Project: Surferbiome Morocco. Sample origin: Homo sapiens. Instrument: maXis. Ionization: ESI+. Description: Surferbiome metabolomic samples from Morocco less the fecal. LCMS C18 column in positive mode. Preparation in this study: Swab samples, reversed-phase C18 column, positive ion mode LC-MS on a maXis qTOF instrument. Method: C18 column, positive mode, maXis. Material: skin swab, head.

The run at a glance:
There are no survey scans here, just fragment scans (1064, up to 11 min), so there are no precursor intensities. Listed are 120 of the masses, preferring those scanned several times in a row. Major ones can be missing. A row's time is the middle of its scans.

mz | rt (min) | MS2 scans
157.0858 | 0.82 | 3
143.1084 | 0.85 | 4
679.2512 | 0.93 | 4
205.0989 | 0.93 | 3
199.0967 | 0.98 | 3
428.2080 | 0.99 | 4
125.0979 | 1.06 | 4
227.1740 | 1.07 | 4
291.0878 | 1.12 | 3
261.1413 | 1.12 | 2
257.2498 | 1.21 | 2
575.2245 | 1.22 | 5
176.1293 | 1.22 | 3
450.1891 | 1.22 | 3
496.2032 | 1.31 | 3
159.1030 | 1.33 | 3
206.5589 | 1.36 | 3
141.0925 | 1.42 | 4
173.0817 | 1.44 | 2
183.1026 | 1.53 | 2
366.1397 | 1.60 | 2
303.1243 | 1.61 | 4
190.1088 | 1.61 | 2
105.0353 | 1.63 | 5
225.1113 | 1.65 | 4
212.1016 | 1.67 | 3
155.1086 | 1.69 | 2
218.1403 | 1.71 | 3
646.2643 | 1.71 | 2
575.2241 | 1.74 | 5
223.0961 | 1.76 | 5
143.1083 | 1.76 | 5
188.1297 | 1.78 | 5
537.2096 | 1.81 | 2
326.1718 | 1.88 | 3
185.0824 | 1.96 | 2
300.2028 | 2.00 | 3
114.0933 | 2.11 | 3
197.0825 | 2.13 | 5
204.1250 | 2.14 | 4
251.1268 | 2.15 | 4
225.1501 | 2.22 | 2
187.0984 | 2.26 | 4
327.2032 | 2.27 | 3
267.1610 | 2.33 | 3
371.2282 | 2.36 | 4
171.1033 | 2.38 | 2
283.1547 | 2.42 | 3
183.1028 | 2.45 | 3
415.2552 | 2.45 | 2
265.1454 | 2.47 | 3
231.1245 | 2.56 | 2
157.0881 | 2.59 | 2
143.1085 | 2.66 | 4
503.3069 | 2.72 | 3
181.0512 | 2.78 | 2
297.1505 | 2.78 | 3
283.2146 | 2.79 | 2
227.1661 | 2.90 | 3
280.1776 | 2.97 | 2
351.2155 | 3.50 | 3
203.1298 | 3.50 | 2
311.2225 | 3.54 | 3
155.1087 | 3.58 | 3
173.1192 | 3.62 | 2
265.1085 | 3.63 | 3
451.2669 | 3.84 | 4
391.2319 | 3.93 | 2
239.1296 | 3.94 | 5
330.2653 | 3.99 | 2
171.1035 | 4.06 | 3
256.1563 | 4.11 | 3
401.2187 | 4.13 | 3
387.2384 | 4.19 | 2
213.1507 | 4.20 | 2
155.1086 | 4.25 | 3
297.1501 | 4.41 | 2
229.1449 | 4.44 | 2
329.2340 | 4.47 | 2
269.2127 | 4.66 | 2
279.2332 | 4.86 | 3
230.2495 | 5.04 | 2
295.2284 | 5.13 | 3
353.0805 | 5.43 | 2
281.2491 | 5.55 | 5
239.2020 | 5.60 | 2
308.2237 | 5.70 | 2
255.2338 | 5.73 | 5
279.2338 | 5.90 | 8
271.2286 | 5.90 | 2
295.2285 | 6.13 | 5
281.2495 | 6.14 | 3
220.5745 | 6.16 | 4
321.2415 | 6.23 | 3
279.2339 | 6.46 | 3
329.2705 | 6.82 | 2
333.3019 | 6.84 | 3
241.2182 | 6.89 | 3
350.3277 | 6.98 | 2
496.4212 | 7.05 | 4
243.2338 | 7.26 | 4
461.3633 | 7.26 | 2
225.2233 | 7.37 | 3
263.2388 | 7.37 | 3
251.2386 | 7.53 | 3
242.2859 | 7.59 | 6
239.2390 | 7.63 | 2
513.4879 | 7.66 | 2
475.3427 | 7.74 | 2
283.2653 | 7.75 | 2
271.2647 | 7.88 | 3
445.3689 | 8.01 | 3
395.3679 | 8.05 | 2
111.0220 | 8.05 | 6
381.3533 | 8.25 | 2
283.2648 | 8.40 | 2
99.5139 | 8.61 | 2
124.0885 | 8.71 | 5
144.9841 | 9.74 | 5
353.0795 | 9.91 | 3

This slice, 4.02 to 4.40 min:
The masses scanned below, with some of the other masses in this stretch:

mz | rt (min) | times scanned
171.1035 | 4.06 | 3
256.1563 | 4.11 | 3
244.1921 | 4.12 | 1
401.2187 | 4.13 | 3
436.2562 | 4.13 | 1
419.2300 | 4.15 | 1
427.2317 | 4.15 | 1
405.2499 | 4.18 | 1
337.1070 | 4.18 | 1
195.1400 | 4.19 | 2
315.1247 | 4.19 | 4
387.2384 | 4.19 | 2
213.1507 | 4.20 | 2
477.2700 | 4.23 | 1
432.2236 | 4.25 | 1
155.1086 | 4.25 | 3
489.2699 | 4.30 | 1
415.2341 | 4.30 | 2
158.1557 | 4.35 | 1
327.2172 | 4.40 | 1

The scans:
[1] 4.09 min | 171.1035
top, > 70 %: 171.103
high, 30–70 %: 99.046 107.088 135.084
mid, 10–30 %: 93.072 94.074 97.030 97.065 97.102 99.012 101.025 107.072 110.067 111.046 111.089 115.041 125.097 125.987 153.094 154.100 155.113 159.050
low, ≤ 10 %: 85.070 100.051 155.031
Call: Ion formula probably C9H15O3+. Confidence 0.62.
Ranked candidates for C9H14O3 [M+H]+:
3a-ethyl-4,5,6,7a-tetrahydro-3H-furo[2,3-b]pyran-2-one, CCC12CCCOC1OC(=O)C2: 0.05
4-propyl-3,3a,4,6a-tetrahydro-2H-furo[2,3-b]furan-5-one, CCCC1C(=O)OC2OCCC21: 0.04
5-[(1R)-1-hydroxybutyl]-3-methylideneoxolan-2-one, C=C1CC(C(O)CCC)OC1=O: 0.04
other: 0.87
Peak formulas, by exact mass:
93.072 C7H9+ loss of C2H6O3
97.030 C5H5O2+ loss of C4H10O
97.065 C6H9O+ loss of C3H6O2
97.102 C7H13+ loss of C2H2O3
99.046 C5H7O2+ loss of C4H8O
101.025 C4H5O3+ loss of C5H10
107.072 C4H11O3+ loss of C5H4
111.046 C6H7O2+ loss of C3H8O
115.041 C5H7O3+ loss of C4H8
125.097 C8H13O+ loss of CH2O2
171.103 precursor

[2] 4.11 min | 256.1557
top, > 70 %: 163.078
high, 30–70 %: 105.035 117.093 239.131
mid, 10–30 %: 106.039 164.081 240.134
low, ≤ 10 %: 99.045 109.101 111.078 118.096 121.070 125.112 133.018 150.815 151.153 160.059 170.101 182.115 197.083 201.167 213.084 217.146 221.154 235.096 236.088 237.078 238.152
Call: Likely formula C13H18O4 ([M+NH4]+, ion C13H22NO4+). Confidence 0.94. Likely class: Benzene and substituted derivatives.
Peak formulas, by exact mass:
99.045 C5H7O2+
105.035 C7H5O+
117.093 C6H13O2+
163.078 C10H11O2+
197.083 C10H13O4+ loss of C3H9N
217.146 C11H21O4+ loss of C2HN
239.131 C13H19O4+ loss of NH3

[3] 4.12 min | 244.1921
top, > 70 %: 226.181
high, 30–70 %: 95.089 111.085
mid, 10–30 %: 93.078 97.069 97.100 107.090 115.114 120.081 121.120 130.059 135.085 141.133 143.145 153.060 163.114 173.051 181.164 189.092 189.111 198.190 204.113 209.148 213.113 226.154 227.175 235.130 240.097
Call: The ion is C13H26NO3+. Some main peaks are unassigned, so the spectrum may be mixed.

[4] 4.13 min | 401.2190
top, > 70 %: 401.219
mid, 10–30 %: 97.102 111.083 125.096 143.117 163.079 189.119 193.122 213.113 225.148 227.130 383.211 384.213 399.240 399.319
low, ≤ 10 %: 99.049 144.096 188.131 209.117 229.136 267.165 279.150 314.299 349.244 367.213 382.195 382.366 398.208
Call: Ion formula probably C20H33O8+. Another ion of the same compound would help confirm this.

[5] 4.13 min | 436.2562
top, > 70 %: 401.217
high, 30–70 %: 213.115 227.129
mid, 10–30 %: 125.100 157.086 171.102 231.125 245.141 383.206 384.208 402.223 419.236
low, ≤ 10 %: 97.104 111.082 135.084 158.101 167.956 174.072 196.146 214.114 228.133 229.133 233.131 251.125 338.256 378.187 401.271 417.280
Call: Ion formula probably C20H38NO9+.
Peak formulas, by exact mass:
111.082 C7H11O+
157.086 C8H13O3+
171.102 C9H15O3+
213.115 C11H17O4+
227.129 C12H19O4+
231.125 C11H19O5+
245.141 C12H21O5+
338.256 C16H36NO6+ loss of C4H2O3
383.206 C20H31O7+ loss of 2 H2O + NH3
384.208 C19H30NO7+
401.217 C20H33O8+ loss of H2O + NH3

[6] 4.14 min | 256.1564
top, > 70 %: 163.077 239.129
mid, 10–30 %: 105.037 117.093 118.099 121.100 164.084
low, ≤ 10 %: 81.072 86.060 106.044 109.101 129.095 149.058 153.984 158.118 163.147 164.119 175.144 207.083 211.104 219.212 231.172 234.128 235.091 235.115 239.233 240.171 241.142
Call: Ion formula probably C13H22NO4+. Confidence 0.57.
Peak formulas, by exact mass:
81.072 C6H9+
86.060 C4H8NO+
109.101 C8H13+
117.093 C6H13O2+
158.118 C8H16NO2+ loss of C5H6O2
163.077 C10H11O2+
239.129 C13H19O4+ loss of NH3

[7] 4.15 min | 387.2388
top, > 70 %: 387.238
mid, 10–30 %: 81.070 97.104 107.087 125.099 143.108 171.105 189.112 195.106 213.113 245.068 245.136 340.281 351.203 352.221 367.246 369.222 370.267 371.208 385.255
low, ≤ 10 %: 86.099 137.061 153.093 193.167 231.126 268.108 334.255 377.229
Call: The ion is C20H35O7+. Another ion of the same compound would help confirm this.

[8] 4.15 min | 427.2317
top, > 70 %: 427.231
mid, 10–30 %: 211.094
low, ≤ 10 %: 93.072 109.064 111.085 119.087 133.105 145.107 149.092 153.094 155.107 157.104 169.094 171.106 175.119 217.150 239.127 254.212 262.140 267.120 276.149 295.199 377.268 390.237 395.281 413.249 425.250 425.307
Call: The ion is C20H36NaO8+. Another ion of the same compound would help confirm this.

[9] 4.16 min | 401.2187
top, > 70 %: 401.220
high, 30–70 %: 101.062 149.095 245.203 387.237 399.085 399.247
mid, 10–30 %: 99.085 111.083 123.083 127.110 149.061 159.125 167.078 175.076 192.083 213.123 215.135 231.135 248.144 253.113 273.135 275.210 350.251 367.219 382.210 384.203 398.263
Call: The ion is C20H33O8+. Another ion of the same compound would help confirm this. Some main peaks are unassigned, so the spectrum may be mixed.

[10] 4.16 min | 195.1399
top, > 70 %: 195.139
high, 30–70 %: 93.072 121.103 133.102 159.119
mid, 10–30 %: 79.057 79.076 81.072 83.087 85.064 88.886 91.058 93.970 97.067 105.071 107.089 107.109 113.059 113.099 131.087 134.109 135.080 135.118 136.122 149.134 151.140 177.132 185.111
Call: The ion is C12H19O2+. Confidence 1.00.
Peak formulas, by exact mass:
81.072 C6H9+
83.087 C6H11+
85.064 C5H9O+
93.072 C7H9+
97.067 C6H9O+ loss of C6H10O
105.071 C8H9+ loss of C4H10O2
121.103 C9H13+ loss of C3H6O2
131.087 C10H11+
133.102 C10H13+ loss of C2H6O2
135.080 C9H11O+ loss of C3H8O
135.118 C10H15+ loss of C2H4O2
149.134 C11H17+ loss of CH2O2
159.119 C12H15+ loss of 2 H2O
195.139 precursor

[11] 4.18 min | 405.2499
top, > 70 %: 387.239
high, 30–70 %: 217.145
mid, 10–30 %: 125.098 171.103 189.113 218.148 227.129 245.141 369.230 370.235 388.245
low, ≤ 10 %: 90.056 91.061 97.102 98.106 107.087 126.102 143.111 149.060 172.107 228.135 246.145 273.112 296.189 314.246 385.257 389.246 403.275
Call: Ion formula probably C20H37O8+.
Peak formulas, by exact mass:
97.102 C7H13+
107.087 C8H11+
125.098 C8H13O+
149.060 C9H9O2+
171.103 C9H15O3+
189.113 C9H17O4+
217.145 C11H21O4+
227.129 C12H19O4+
245.141 C12H21O5+
369.230 C20H33O6+ loss of 2 H2O
387.239 C20H35O7+ loss of H2O

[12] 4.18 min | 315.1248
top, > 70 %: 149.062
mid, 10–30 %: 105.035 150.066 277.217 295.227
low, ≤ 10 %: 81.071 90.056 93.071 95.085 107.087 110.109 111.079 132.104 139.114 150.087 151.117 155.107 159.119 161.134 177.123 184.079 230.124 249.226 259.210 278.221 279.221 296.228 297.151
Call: Ion formula probably C18H19O5+. Confidence 0.58.
Ranked candidates for C18H18O5 [M+H]+:
Diethylene glycol dibenzoate, O=C(OCCOCCOC(=O)c1ccccc1)c1ccccc1: 0.40
other: 0.60
Peak formulas, by exact mass:
93.071 C7H9+
95.085 C7H11+
105.035 C7H5O+
107.087 C8H11+
149.062 C9H9O2+

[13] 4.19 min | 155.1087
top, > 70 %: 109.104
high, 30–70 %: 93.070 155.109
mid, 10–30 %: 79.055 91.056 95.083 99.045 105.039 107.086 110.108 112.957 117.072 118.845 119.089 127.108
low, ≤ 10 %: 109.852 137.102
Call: Likely formula C9H14O2 ([M+H]+, ion C9H15O2+).

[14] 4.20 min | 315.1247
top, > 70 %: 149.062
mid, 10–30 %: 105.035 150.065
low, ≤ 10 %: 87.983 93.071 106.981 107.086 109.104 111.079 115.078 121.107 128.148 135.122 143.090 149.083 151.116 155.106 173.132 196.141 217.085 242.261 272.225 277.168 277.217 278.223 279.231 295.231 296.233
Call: [M+H]+ of C18H18O5; a weak lead is Diethylene glycol dibenzoate, O=C(OCCOCCOC(=O)c1ccccc1)c1ccccc1 or something close to it. This scan alone may not settle the call. Confidence 0.53.
Ranked candidates for C18H18O5 [M+H]+:
Diethylene glycol dibenzoate, O=C(OCCOCCOC(=O)c1ccccc1)c1ccccc1: 0.35
other: 0.65
Peak formulas, by exact mass:
105.035 C7H5O+
149.062 C9H9O2+
149.083 C6H13O4+

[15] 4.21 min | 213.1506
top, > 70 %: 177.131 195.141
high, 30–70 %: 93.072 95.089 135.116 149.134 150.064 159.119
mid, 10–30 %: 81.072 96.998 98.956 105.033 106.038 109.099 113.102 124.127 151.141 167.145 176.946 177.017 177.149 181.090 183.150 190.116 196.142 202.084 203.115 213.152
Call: The ion is C12H21O3+.

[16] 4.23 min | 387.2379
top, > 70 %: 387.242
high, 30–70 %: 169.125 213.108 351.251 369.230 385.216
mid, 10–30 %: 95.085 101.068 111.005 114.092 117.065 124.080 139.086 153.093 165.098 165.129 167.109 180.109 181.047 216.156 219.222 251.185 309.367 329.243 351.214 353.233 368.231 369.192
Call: Ion formula probably C20H35O7+. Another ion of the same compound would help confirm this.

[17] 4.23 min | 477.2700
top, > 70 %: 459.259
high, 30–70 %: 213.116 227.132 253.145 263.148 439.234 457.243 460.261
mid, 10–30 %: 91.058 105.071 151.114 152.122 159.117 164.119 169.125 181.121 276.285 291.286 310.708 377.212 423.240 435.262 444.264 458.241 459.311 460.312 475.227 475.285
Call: Precursor loses H2O to 459.259, C2H2O to 435.262, 3 H2O to 423.240. Fragments with one fitting formula: 105.071 C8H9+.

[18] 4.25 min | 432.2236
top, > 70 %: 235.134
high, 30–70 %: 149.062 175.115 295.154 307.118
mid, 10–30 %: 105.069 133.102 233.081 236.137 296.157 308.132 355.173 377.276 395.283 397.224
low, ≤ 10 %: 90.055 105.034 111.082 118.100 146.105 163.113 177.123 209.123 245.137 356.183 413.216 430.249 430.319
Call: Ion formula probably C20H34NO9+. Another ion of the same compound would help confirm this. Confidence 0.68.
Peak formulas, by exact mass:
105.034 C7H5O+
105.069 C8H9+
111.082 C7H11O+
133.102 C10H13+
149.062 C9H9O2+
163.113 C11H15O+
175.115 C12H15O+
233.081 C13H13O4+
235.134 C14H19O3+
295.154 C16H23O5+

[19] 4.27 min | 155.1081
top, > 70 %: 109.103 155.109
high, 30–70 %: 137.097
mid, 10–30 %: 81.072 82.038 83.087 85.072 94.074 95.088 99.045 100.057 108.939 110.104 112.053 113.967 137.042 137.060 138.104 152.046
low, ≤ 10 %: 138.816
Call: The ion is C9H15O2+.

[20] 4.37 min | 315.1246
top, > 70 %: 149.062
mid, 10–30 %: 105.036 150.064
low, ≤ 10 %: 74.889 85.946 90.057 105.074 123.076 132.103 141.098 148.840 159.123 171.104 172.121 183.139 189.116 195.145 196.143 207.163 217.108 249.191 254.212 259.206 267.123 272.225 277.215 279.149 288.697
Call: Likely Diethylene glycol dibenzoate, O=C(OCCOCCOC(=O)c1ccccc1)c1ccccc1 (C18H18O5, [M+H]+). This scan alone may not settle the call. Confidence 0.80.
Ranked candidates for C18H18O5 [M+H]+:
Diethylene glycol dibenzoate, O=C(OCCOCCOC(=O)c1ccccc1)c1ccccc1: 0.80
other: 0.20
Peak formulas, by exact mass:
149.062 C9H9O2+ (*CCOC(=O)c1ccccc1)

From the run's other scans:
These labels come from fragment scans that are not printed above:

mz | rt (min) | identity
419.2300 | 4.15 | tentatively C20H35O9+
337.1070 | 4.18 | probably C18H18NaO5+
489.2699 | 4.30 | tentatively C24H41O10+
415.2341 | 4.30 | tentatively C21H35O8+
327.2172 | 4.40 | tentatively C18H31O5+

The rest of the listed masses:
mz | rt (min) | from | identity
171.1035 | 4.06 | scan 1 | tentatively C9H15O3+
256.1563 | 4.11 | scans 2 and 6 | probably C13H18O4 [M+NH4]+
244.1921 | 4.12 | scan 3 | probably C13H26NO3+ (the spectrum may be mixed)
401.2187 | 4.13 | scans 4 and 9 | tentatively C20H33O8+
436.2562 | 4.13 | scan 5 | tentatively C20H38NO9+
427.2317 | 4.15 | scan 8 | probably C20H36NaO8+
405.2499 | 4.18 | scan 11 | tentatively C20H37O8+
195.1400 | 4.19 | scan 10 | C12H19O2+
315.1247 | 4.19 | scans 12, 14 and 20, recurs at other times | likely Diethylene glycol dibenzoate, C18H18O5 [M+H]+, usually a lab contaminant (perhaps background, or a peak's tail)
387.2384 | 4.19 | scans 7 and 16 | probably C20H35O7+
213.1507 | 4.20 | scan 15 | probably C12H21O3+
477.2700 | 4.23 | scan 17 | unknown
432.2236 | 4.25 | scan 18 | tentatively C20H34NO9+
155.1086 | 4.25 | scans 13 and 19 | probably C9H14O2 [M+H]+
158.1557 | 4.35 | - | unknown